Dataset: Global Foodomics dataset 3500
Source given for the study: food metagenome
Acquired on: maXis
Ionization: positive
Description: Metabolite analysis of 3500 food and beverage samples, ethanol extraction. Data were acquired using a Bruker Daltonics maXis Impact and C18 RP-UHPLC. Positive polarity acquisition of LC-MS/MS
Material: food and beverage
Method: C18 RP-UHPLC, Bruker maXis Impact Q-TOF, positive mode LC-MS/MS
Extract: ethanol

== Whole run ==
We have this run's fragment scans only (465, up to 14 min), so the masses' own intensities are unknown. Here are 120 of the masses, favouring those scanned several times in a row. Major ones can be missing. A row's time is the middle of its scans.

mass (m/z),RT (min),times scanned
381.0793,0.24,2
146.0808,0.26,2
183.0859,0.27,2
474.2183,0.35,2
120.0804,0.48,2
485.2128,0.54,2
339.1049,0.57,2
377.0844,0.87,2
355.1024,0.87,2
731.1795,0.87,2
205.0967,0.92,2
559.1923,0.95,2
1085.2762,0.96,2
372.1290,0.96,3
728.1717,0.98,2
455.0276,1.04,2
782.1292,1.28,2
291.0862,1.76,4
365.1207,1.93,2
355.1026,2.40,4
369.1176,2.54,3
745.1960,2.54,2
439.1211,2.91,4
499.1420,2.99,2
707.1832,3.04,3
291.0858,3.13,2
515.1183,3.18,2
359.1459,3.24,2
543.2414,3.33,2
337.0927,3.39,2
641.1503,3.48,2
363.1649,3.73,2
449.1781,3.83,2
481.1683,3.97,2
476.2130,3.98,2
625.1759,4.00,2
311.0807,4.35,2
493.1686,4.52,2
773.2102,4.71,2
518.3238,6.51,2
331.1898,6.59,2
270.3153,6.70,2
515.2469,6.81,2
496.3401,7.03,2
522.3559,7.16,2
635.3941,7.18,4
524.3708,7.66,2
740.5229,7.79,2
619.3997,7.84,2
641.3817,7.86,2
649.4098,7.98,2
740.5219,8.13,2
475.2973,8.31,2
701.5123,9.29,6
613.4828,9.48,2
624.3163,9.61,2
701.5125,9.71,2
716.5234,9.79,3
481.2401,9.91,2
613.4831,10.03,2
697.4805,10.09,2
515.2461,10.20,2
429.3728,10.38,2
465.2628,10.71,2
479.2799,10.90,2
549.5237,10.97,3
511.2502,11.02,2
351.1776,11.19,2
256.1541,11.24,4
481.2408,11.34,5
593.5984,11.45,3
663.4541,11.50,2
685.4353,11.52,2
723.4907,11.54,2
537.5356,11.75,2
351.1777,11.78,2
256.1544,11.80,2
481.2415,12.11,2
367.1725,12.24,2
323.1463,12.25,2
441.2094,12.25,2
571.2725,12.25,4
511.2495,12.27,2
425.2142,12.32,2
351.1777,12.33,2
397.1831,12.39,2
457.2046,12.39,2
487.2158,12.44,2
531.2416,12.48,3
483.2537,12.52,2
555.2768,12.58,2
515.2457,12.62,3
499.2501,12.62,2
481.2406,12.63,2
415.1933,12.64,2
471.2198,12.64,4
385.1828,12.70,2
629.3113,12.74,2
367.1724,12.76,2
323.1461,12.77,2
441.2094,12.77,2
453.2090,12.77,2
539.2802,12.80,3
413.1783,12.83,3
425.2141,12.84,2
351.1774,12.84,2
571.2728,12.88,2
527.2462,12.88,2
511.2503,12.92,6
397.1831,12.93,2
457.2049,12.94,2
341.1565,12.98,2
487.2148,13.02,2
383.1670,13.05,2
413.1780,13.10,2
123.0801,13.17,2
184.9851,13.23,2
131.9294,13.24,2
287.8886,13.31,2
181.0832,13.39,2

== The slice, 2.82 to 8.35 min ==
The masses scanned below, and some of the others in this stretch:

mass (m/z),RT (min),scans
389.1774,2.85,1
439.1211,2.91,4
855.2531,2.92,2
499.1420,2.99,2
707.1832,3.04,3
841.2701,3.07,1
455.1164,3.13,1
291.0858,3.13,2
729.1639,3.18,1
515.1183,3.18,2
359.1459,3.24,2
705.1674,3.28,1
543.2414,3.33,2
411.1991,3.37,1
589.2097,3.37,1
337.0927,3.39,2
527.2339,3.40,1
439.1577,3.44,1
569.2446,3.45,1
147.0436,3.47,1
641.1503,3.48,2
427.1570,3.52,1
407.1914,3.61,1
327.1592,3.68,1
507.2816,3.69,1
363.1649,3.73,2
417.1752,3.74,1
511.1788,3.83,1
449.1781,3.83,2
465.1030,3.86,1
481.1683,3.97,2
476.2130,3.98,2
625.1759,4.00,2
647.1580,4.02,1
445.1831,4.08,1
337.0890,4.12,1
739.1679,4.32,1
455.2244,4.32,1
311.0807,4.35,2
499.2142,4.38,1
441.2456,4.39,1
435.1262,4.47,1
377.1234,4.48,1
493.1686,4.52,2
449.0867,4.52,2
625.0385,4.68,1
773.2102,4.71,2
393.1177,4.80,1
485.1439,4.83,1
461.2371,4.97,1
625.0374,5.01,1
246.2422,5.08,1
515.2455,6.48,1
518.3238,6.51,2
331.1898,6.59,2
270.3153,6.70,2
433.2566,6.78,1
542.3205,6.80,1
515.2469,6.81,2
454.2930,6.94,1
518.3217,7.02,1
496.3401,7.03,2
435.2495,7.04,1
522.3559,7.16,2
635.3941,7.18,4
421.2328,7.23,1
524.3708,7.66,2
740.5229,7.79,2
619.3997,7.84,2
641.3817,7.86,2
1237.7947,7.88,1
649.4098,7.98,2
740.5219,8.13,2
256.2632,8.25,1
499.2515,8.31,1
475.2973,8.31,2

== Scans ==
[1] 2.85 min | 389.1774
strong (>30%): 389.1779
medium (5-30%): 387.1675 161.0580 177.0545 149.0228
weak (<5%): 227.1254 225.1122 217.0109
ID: Best ion formula, uncertain: C16H30NaO9+. A better scan would help confirm this.

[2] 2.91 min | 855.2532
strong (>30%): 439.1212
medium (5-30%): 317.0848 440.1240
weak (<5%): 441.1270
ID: Likely formula C18H24O11 ([2M+Na]+, ion C36H48NaO22+). Class: Organooxygen compounds. This ion alone may not settle the call.

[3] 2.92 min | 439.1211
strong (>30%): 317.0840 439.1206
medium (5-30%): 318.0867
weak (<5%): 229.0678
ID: Comes out with scan 2, and together they fit one molecule, C18H24O11, as [2M+Na]+ there and [M+Na]+ here. Tentatively O=C(OC1OC(COC2OCC(O)C(O)C2O)C(O)C(O)C1O)c1ccccc1 or a related isomer (C18H24O11, [M+Na]+).
Fragment ions: 317.0840 C11H18NaO9+ (loss of C7H6O2); 439.1206 C18H24NaO11+ precursor
Candidates for C18H24O11 [M+Na]+, with the chance of each: O=C(OC1OC(COC2OCC(O)C(O)C2O)C(O)C(O)C1O)c1ccccc1: 31%; Paeonicluside, O=Cc1ccccc1OC1OC(COC2OCC(O)C(O)C2O)C(O)C(O)C1O: 5%; O=C(OC1OC(COC2OCC(O)(CO)C2O)C(O)C(O)C1O)c1ccccc1 (in silico): 4%; not listed: 60%

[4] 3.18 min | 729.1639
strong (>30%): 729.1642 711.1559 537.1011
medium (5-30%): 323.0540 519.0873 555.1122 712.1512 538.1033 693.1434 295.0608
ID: Best ion formula, uncertain: C32H34NaO18+.
Fragment ions: 295.0608 C17H11O5+; 323.0540 C18H11O6+; 519.0873 C25H20NaO11+; 729.1642 C32H34NaO18+ precursor
Candidates for C32H34O18 [M+Na]+, with the chance of each: O=C(OC1CC(O)(C(=O)O)CC(O)C1O)C1=Cc2cc(O)c(O)cc2C(c2ccc(O)c(O)c2)C1C(=O)OC1CC(O)(C(=O)O)CC(O)C1O: 14%; O=C(C=Cc1cc(O)c2c(c1)C(C(=O)OC1CC(O)(C(=O)O)CC(O)C1O)C(c1ccc(O)c(O)c1)O2)OC1CC(O)(C(=O)O)CC(O)C1O: 7%; O=C(C=Cc1cc(O)c2c(c1)C(c1ccc(O)c(O)c1)C(C(=O)OC1CC(O)(C(=O)O)CC(O)C1O)O2)OC1CC(O)(C(=O)O)CC(O)C1O: 5%; O=C(C=Cc1cc(O)c(O)c(-c2cc(C=CC(=O)OC3CC(O)(C(=O)O)CC(O)C3O)cc(O)c2O)c1)OC1CC(O)(C(=O)O)CC(O)C1O: 4%; O=C(C=Cc1ccc(O)c2c1C(C(=O)OC1CC(O)(C(=O)O)CC(O)C1O)C(c1ccc(O)c(O)c1)O2)OC1CC(O)(C(=O)O)CC(O)C1O: 3%; not listed: 67%

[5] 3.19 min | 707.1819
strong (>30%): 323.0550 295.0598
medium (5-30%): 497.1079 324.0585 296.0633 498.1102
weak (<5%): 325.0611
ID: Likely formula C32H34O18 ([M+H]+, ion C32H35O18+).
Fragment ions: 295.0598 C17H11O5+; 323.0550 C18H11O6+; 497.1079 C25H21O11+
Candidates for C32H34O18 [M+H]+, with the chance of each: O=C(C=Cc1cc(O)c2c(c1)C(C(=O)OC1CC(O)(C(=O)O)CC(O)C1O)C(c1ccc(O)c(O)c1)O2)OC1CC(O)(C(=O)O)CC(O)C1O: 15%; O=C(OC1CC(O)(C(=O)O)CC(O)C1O)C1=Cc2cc(O)c(O)cc2C(c2ccc(O)c(O)c2)C1C(=O)OC1CC(O)(C(=O)O)CC(O)C1O: 14%; O=C(C=Cc1cc(O)c(O)c(-c2cc(C=CC(=O)OC3CC(O)(C(=O)O)CC(O)C3O)cc(O)c2O)c1)OC1CC(O)(C(=O)O)CC(O)C1O: 9%; O=C(C=Cc1ccc(O)c2c1C(C(=O)OC1CC(O)(C(=O)O)CC(O)C1O)C(c1ccc(O)c(O)c1)O2)OC1CC(O)(C(=O)O)CC(O)C1O: 7%; O=C(C=Cc1cc(O)c(O)cc1-c1cc(O)c(O)cc1C=CC(=O)OC1CC(O)(C(=O)O)CC(O)C1O)OC1CC(O)(C(=O)O)CC(O)C1O: 7%; not listed: 48%

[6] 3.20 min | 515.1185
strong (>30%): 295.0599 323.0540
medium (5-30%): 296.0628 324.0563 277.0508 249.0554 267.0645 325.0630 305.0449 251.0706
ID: Tentative formulas, best first: C19H24N4O11P+, score 0.09. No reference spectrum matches.

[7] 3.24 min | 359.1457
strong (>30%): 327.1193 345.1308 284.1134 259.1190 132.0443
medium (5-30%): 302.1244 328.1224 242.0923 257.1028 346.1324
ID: Losses from the precursor: CH4O to 327.1193, C2H5NO2 to 284.1134. No formula scored well. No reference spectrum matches.

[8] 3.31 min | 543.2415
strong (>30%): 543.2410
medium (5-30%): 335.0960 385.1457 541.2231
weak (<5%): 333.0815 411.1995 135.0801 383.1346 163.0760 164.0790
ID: Best ion formula, uncertain: C24H40NaO12+.
Fragment ions: 135.0801 C9H11O+; 333.0815 C13H17O10+; 335.0960 C13H19O10+; 385.1457 C16H26NaO9+ (loss of C8H14O3); 543.2410 C24H40NaO12+ precursor

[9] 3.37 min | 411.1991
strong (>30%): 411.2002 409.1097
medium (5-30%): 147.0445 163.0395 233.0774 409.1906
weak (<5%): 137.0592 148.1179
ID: Best ion formula, uncertain: C19H32NaO8+. A better scan would help confirm this.
Fragment ions: 147.0445 C9H7O2+; 163.0395 C9H7O3+; 233.0774 C11H14NaO4+ (loss of C8H18O4); 411.2002 C19H32NaO8+ precursor
Candidates for C19H32O8 [M+Na]+, with the chance of each: Dihydroroseoside, CC(C=CC1(O)C(C)CC(=O)CC1(C)C)OC1OC(CO)C(O)C(O)C1O: 20%; Rehmaionoside C, CC(=O)C=CC1(O)C(C)(C)CCCC1(C)OC1OC(CO)C(O)C(O)C1O: 3%; not listed: 77%

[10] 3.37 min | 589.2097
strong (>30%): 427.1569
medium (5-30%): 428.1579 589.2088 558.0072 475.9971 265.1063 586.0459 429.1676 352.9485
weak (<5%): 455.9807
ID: Likely formula C24H38O15 ([M+Na]+, ion C24H38NaO15+).
Fragment ions: 265.1063 C14H17O5+; 427.1569 C18H28NaO10+ (loss of C6H10O5); 589.2088 C24H38NaO15+ precursor
Candidates for C24H38O15 [M+Na]+, with the chance of each: CC(=CC=CCC(C)C(O)CC(=O)O)C(=O)OCC1OC(OC2(CO)OC(CO)C(O)C2O)C(O)C(O)C1O: 13%; not listed: 87%

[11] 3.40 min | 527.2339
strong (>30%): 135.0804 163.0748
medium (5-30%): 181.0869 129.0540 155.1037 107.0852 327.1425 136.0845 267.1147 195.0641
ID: Fragments with one fitting formula: 135.0804 C9H11O+, 107.0852 C8H11+. No formula scored well. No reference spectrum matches.

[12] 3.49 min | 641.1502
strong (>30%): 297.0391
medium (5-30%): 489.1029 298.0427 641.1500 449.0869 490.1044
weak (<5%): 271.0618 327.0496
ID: Likely formula C31H28O15 ([M+H]+, ion C31H29O15+).
Fragment ions: 297.0391 C16H9O6+; 449.0869 C24H17O9+ (loss of C7H12O6); 489.1029 C23H21O12+ (loss of C8H8O3); 641.1500 C31H29O15+ precursor

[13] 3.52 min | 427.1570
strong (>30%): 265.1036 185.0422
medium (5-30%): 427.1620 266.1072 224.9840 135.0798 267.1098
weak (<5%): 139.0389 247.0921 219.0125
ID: Best ion formula, uncertain: C18H28NaO10+.
Fragment ions: 135.0798 C9H11O+; 139.0389 C7H7O3+; 185.0422 C6H10NaO5+; 265.1036 C12H18NaO5+ (loss of C6H10O5)
Candidates for C18H28O10 [M+Na]+, with the chance of each: CC(=CC=CCC(C)C(O)CC(=O)O)C(=O)OC1OC(CO)C(O)C(O)C1O: 16%; not listed: 84%

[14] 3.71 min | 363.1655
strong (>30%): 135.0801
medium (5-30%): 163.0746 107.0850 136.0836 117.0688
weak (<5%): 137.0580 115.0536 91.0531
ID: Best ion formula, uncertain: C16H27O9+.
Fragment ions: 107.0850 C8H11+; 117.0688 C9H9+; 135.0801 C9H11O+; 163.0746 C10H11O2+

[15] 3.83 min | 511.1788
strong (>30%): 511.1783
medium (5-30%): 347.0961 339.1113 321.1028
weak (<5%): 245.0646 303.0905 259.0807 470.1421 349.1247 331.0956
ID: Best ion formula, uncertain: C22H32NaO12+.
Fragment ions: 245.0646 C10H13O7+; 259.0807 C11H15O7+; 303.0905 C9H19O11+; 321.1028 C9H21O12+ (loss of C13H11Na); 347.0961 C14H19O10+ (loss of C8H13NaO2); 349.1247 C16H22NaO7+ (loss of C6H10O5); 511.1783 C22H32NaO12+ precursor

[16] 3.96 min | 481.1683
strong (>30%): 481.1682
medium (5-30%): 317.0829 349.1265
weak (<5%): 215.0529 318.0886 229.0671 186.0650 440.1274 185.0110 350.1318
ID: Tentatively Gein, C=CCc1ccc(OC2OC(COC3OCC(O)C(O)C3O)C(O)C(O)C2O)c(OC)c1 or a related isomer (C21H30O11, [M+Na]+).
Fragment ions: 186.0650 C10H11NaO2+•; 215.0529 C7H12NaO6+; 229.0671 C8H14NaO6+; 317.0829 C11H18NaO9+ (loss of C10H12O2); 440.1274 C18H25NaO11+•; 481.1682 C21H30NaO11+ precursor
Candidates for C21H30O11 [M+Na]+, with the chance of each: Gein, C=CCc1ccc(OC2OC(COC3OCC(O)C(O)C3O)C(O)C(O)C2O)c(OC)c1: 14%; Eugenol O-[a-Arabinofuranosyl-(1->6)-b-glucopyranoside], C=CCc1ccc(OC2OC(COC3OC(CO)C(O)C3O)C(O)C(O)C2O)c(OC)c1: 9%; 2-Methoxy-4-allylphenyl 6-O-apio-furanosyl-glucopyranoside, C=CCc1ccc(OC2OC(COC3OCC(O)(CO)C3O)C(O)C(O)C2O)c(OC)c1: 9%; not listed: 68%

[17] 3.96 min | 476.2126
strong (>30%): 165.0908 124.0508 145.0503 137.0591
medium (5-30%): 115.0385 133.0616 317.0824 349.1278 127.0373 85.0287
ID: Comes out with scan 16, and the two masses fit one molecule, C21H30O11, as [M+Na]+ there and [M+NH4]+ here. The ion is then C21H34NO11+.
Fragment ions: 85.0287 C4H5O2+; 115.0385 C5H7O3+; 124.0508 C7H8O2+•; 165.0908 C10H13O2+; 349.1278 C18H21O7+
Candidates for C21H30O11 [M+NH4]+, with the chance of each: Gein, C=CCc1ccc(OC2OC(COC3OCC(O)C(O)C3O)C(O)C(O)C2O)c(OC)c1: 34%; Eugenol O-[a-Arabinofuranosyl-(1->6)-b-glucopyranoside], C=CCc1ccc(OC2OC(COC3OC(CO)C(O)C3O)C(O)C(O)C2O)c(OC)c1: 8%; CC=Cc1ccc(OC2OC(COC3OCC(O)C(O)C3O)C(O)C(O)C2O)c(OC)c1: 5%; 2-Methoxy-4-allylphenyl 6-O-apio-furanosyl-glucopyranoside, C=CCc1ccc(OC2OC(COC3OCC(O)(CO)C3O)C(O)C(O)C2O)c(OC)c1: 4%; CC=Cc1ccc(OC)c(OC2OC(COC3OCC(O)C(O)C3O)C(O)C(O)C2O)c1: 4%; not listed: 45%

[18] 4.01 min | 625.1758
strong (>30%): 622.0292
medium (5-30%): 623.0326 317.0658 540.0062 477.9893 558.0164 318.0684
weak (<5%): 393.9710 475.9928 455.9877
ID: The ion is C28H33O16+. Much of the strong signal is not assigned to this ion.

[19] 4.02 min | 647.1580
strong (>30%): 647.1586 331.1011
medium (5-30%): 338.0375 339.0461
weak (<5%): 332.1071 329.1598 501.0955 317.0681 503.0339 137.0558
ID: Likely isorhamnetin-3-O-rutinoside, COc1cc(-c2oc3cc(O)cc(O)c3c(=O)c2OC2OC(COC3OC(C)C(O)C(O)C3O)C(O)C(O)C2O)ccc1O or a close isomer (C28H32O16, [M+Na]+).
Fragment ions: 329.1598 C16H25O7+; 331.1011 C14H19O9+; 338.0375 C16H11NaO7+•; 339.0461 C16H12NaO7+; 647.1586 C28H32NaO16+ precursor

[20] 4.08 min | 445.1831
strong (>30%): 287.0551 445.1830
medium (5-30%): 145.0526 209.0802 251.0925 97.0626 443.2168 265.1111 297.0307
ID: Best ion formula, uncertain: C23H26N4NaO4+. This ion alone may not settle the call.
Fragment ions: 97.0626 C4H10NaO+; 145.0526 C9H7NO+•; 251.0925 C14H11N4O+ (loss of C9H15NaO3); 287.0551 C16H10NNaO3+•; 445.1830 C23H26N4NaO4+ precursor

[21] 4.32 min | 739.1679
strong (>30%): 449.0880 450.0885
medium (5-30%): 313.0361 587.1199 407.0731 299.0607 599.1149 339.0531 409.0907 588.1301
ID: Tentative formulas, best first: C27H35N2O22+, score 0.16. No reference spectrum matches.

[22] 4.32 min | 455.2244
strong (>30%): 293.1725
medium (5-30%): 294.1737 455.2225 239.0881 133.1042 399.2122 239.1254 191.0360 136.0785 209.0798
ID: Likely formula C21H36O9 ([M+Na]+, ion C21H36NaO9+). A better scan would help confirm this.
Fragment ions: 239.0881 C10H16NaO5+; 239.1254 C11H20NaO4+; 293.1725 C15H26NaO4+ (loss of C6H10O5); 455.2225 C21H36NaO9+ precursor

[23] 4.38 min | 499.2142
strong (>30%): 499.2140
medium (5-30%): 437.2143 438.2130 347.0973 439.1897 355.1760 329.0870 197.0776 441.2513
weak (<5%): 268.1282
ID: Best ion formula, uncertain: C22H36NaO11+.
Fragment ions: 197.0776 C8H14NaO4+; 329.0870 C14H17O9+; 347.0973 C14H19O10+ (loss of C8H17NaO); 355.1760 C18H27O7+ (loss of C4H9NaO4); 437.2143 C21H34NaO8+ (loss of CH2O3); 499.2140 C22H36NaO11+ precursor
Candidates for C22H36O11 [M+Na]+, with the chance of each: CC(O)(CC(=O)O)CC(=O)OCC1OC(OC2CC3C(O)CC2(C)C3(C)C)C(O)C(O)C1O: 10%; not listed: 90%

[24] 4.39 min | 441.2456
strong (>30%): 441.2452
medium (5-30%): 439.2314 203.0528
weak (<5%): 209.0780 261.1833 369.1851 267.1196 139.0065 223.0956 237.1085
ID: Likely formula C21H38O8 ([M+Na]+, ion C21H38NaO8+).

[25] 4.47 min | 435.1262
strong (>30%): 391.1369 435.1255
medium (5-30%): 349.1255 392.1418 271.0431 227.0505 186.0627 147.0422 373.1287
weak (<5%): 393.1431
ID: Likely formula C19H24O10 ([M+Na]+, ion C19H24NaO10+). A better scan would help confirm this.
Fragment ions: 147.0422 C7H8NaO2+; 349.1255 C16H22NaO7+ (loss of C3H2O3); 391.1369 C18H24NaO8+ (loss of CO2); 435.1255 C19H24NaO10+ precursor
Candidates for C19H24O10 [M+Na]+, with the chance of each: C=CCc1ccc(OC2OC(COC(=O)CC(=O)O)C(O)C(O)C2O)c(OC)c1: 31%; not listed: 69%

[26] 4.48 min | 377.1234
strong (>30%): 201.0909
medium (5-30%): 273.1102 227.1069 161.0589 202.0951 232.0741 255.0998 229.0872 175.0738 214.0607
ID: Likely formula C19H20O8 ([M+H]+, ion C19H21O8+).
Fragment ions: 161.0589 C10H9O2+; 201.0909 C13H13O2+ (loss of C6H8O6); 227.1069 C15H15O2+ (loss of C4H6O6); 255.0998 C16H15O3+ (loss of C3H6O5); 273.1102 C16H17O4+ (loss of C3H4O4)

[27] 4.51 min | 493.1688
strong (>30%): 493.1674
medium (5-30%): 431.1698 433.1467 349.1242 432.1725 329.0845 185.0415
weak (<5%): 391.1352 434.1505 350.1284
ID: Likely formula C22H30O11 ([M+Na]+, ion C22H30NaO11+).
Fragment ions: 185.0415 C6H10NaO5+; 349.1242 C16H22NaO7+ (loss of C6H8O4); 391.1352 C18H24NaO8+ (loss of C4H6O3); 433.1467 C20H26NaO9+ (loss of C2H4O2); 493.1674 C22H30NaO11+ precursor
Candidates for C22H30O11 [M+Na]+, with the chance of each: C=CCc1ccc(OC2OC(COC(=O)CC(C)(O)CC(=O)O)C(O)C(O)C2O)c(OC)c1 (in silico): 18%; not listed: 82%

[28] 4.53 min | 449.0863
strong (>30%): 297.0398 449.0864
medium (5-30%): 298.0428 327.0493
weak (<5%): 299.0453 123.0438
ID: [M+H]+ of C24H16O9, probably Mururin A, O=c1cc2oc3cc4c(c5oc(O)cc(c2cc1O)c35)CC(O)C(c1ccc(O)c(O)c1)O4.
Fragment ions: 297.0398 C16H9O6+ (loss of C8H8O3); 327.0493 C17H11O7+ (loss of C7H6O2); 449.0864 C24H17O9+ precursor
Candidates for C24H16O9 [M+H]+, with the chance of each: Mururin A, O=c1cc2oc3cc4c(c5oc(O)cc(c2cc1O)c35)CC(O)C(c1ccc(O)c(O)c1)O4: 78%; not listed: 22%

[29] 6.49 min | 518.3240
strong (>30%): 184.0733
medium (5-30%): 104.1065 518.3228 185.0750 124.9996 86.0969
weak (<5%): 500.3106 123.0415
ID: Fragments are those of a lysophosphatidylcholine. Mass fits LPC 18:3, C26H48NO7P, as [M+H]+. Double-bond position and branching are not determined.
Fragment ions: 86.0969 C5H12N+; 104.1065 C5H14NO+; 124.9996 C2H6O4P+; 184.0733 C5H15NO4P+; 500.3106 C26H47NO6P+ (loss of H2O); 518.3228 C26H49NO7P+ precursor

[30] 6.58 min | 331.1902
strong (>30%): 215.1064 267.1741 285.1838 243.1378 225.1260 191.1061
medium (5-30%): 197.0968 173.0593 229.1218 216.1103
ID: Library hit: carnosol; C20H26O4; [M+H]+; CC(C)c1cc2c(c(O)c1O)C13CCCC(C)(C)C1CC2OC3=O.
Fragment ions: 173.0593 C11H9O2+ (loss of C9H18O2); 191.1061 C12H15O2+ (loss of C8H12O2); 215.1064 C14H15O2+ (loss of C6H12O2); 225.1260 C16H17O+ (loss of C4H10O3); 229.1218 C15H17O2+ (loss of C5H10O2); 243.1378 C16H19O2+ (loss of C4H8O2); 267.1741 C19H23O+ (loss of CH2O2 + H2O); 285.1838 C19H25O2+ (loss of CH2O2)

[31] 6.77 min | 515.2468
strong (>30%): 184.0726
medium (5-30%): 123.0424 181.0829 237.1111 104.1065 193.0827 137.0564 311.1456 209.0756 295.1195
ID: Fragments with one fitting formula: 104.1065 C5H14NO+. No formula scored well. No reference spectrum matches.

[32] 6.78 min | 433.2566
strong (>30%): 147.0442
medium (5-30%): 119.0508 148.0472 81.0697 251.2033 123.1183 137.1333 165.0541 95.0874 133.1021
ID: Fragments with one fitting formula: 81.0697 C6H9+. No formula scored well. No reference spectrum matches.

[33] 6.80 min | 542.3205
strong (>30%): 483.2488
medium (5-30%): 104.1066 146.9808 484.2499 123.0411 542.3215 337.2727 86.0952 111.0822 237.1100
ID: Likely formula C26H50NO7P ([M+Na]+, ion C26H50NNaO7P+).
Fragment ions: 86.0952 C5H12N+; 104.1066 C5H14NO+; 146.9808 C2H5NaO4P+; 337.2727 C21H37O3+; 483.2488 C23H41NaO7P+ (loss of C3H9N); 542.3215 C26H50NNaO7P+ precursor

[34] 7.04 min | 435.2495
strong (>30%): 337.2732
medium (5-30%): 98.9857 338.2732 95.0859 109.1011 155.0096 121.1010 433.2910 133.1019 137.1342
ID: Tentatively the lipid LPA 18:2 (C21H39O7P, [M+H]+).
Fragment ions: 95.0859 C7H11+; 109.1011 C8H13+; 121.1010 C9H13+; 155.0096 C3H8O5P+; 337.2732 C21H37O3+ (loss of H3PO4)

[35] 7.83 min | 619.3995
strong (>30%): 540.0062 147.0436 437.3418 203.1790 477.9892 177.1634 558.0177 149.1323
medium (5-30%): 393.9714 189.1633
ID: The ion is C39H55O6+.
Fragment ions: 147.0436 C9H7O2+; 149.1323 C11H17+; 177.1634 C13H21+; 189.1633 C14H21+; 203.1790 C15H23+; 437.3418 C30H45O2+ (loss of C9H10O4)

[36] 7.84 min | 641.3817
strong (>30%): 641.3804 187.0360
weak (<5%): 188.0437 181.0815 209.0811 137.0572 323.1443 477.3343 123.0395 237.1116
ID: Best ion formula, uncertain: C39H54NaO6+.
Fragment ions: 187.0360 C9H8NaO3+; 188.0437 C9H9NaO3+•; 323.1443 C15H24NaO6+; 641.3804 C39H54NaO6+ precursor

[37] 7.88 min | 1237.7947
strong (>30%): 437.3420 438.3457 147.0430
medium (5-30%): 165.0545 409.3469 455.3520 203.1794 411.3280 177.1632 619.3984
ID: Likely formula C39H54O6 ([2M+H]+, ion C78H109O12+). This ion alone may not settle the call.
Fragment ions: 147.0430 C9H7O2+; 165.0545 C9H9O3+; 177.1632 C13H21+; 203.1794 C15H23+; 409.3469 C29H45O+; 437.3420 C30H45O2+; 455.3520 C30H47O3+

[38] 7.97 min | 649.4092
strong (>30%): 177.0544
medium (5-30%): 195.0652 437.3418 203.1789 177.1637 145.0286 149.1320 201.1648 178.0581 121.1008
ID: Tentatively Eucalyptolic acid, COc1cc(C=CC(=O)OC2C(O)CC3(C)C(CCC4(C)C3CC=C3C5CC(C)(C)CCC5(C(=O)O)CCC34C)C2(C)C)ccc1O or a related isomer (C40H56O7, [M+H]+).
Fragment ions: 121.1008 C9H13+; 145.0286 C9H5O2+; 149.1320 C11H17+; 177.0544 C10H9O3+; 177.1637 C13H21+; 195.0652 C10H11O4+; 203.1789 C15H23+; 437.3418 C30H45O2+

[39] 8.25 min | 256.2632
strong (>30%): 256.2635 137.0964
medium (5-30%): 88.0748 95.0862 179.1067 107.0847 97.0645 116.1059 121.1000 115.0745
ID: Likely formula C16H33NO ([M+H]+, ion C16H34NO+).

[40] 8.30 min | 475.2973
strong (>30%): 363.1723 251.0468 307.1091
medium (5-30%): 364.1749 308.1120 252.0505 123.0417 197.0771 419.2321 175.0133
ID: Likely formula C28H43O4P ([M+H]+, ion C28H44O4P+). Class: Organic phosphoric acids and derivatives.
Fragment ions: 251.0468 C12H12O4P+; 307.1091 C16H20O4P+ (loss of C12H24); 363.1723 C20H28O4P+ (loss of C8H16); 419.2321 C24H36O4P+ (loss of C4H8)

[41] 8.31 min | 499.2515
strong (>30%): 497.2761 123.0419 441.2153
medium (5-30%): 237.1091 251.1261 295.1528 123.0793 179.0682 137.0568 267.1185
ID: No formula scored well. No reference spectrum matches.

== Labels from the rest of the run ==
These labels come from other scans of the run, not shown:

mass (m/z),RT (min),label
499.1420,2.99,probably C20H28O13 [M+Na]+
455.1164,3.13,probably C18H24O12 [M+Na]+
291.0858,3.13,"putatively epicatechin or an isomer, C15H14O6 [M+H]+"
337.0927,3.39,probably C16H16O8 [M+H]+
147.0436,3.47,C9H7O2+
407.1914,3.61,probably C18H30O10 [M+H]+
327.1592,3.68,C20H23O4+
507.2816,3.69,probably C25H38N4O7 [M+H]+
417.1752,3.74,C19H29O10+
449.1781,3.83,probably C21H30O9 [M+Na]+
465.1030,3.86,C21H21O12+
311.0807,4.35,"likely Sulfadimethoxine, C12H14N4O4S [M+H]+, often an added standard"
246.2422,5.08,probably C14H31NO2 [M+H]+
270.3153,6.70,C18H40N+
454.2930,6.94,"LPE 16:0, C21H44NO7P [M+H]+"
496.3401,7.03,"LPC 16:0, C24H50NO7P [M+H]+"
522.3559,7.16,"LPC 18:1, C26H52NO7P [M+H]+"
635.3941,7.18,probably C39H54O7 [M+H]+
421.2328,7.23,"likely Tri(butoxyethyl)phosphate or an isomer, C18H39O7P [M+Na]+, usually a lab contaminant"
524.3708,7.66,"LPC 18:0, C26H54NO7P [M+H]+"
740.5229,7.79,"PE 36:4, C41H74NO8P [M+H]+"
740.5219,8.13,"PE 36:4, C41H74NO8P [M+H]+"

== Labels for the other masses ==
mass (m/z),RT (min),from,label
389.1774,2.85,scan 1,tentatively C16H30NaO9+
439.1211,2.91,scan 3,"tentatively O=C(OC1OC(COC2OCC(O)C(O)C2O)C(O)C(O)C1O)c1ccccc1 or an isomer, C18H24O11 [M+Na]+"
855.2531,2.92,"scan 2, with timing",probably [2M+Na]+ of the molecule that gives 439.1211 (C18H24O11)
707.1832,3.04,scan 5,probably C32H34O18 [M+H]+
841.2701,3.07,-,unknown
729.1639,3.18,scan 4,tentatively C32H34NaO18+
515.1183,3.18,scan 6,unknown
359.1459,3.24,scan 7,unknown
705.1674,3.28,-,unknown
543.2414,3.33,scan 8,tentatively C24H40NaO12+
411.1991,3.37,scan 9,tentatively C19H32NaO8+
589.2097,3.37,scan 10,probably C24H38O15 [M+Na]+
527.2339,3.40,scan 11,unknown
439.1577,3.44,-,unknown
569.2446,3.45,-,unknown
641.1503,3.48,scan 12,probably C31H28O15 [M+H]+
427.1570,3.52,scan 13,tentatively C18H28NaO10+
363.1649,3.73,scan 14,tentatively C16H27O9+
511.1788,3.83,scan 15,tentatively C22H32NaO12+
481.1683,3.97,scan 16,"tentatively Gein or an isomer, C21H30O11 [M+Na]+"
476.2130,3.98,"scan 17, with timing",probably [M+NH4]+ of the molecule that gives 481.1683 (tentatively Gein or an isomer)
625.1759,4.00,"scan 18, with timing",probably [M+H]+ of the molecule that gives 647.1580 (likely isorhamnetin-3-O-rutinoside or an isomer)
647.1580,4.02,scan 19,"likely isorhamnetin-3-O-rutinoside or an isomer, C28H32O16 [M+Na]+"
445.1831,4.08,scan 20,tentatively C23H26N4NaO4+
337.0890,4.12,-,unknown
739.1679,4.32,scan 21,unknown
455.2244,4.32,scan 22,probably C21H36O9 [M+Na]+
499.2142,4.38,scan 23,tentatively C22H36NaO11+
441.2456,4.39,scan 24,probably C21H38O8 [M+Na]+
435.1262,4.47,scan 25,probably C19H24O10 [M+Na]+
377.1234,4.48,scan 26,probably C19H20O8 [M+H]+
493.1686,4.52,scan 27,probably C22H30O11 [M+Na]+
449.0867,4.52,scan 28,"likely Mururin A, C24H16O9 [M+H]+"
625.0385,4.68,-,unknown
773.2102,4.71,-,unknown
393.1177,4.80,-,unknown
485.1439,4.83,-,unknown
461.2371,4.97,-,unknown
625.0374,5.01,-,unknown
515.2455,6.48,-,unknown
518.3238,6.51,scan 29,"LPC 18:3, C26H48NO7P [M+H]+"
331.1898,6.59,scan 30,"putatively carnosol, C20H26O4 [M+H]+"
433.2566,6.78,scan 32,unknown
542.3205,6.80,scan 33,probably C26H50NO7P [M+Na]+
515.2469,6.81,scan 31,unknown
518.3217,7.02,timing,probably [M+Na]+ of the molecule that gives 496.3401 (LPC 16:0)
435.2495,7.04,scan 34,"tentatively LPA 18:2, C21H39O7P [M+H]+"
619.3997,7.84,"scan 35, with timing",probably [M+H]+ of the molecule that gives 1237.7947 (C39H54O6)
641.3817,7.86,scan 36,tentatively C39H54NaO6+
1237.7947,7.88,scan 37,probably C39H54O6 [2M+H]+
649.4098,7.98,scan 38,"tentatively Eucalyptolic acid or an isomer, C40H56O7 [M+H]+"
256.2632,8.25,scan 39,probably C16H33NO [M+H]+
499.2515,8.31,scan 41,unknown
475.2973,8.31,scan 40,probably C28H43O4P [M+H]+

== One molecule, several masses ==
- At 2.91 min, 2 masses probably come from one molecule, tentatively O=C(OC1OC(COC2OCC(O)C(O)C2O)C(O)C(O)C1O)c1ccccc1 or an isomer (C18H24O11): 439.1211 [M+Na]+ and 855.2531 [2M+Na]+.
- At 3.97 min, 2 masses probably come from one molecule, tentatively Gein or an isomer (C21H30O11): 481.1683 [M+Na]+ and 476.2130 [M+NH4]+.
- At 4.02 min, 2 masses probably come from one molecule, likely isorhamnetin-3-O-rutinoside or an isomer (C28H32O16): 647.1580 [M+Na]+ and 625.1759 [M+H]+.
- At 7.03 min, 2 masses probably come from one molecule, LPC 16:0 (C24H50NO7P): 496.3401 [M+H]+ and 518.3217 [M+Na]+.
- At 7.88 min, 2 masses probably come from one molecule, C39H54O6: 1237.7947 [2M+H]+ and 619.3997 [M+H]+.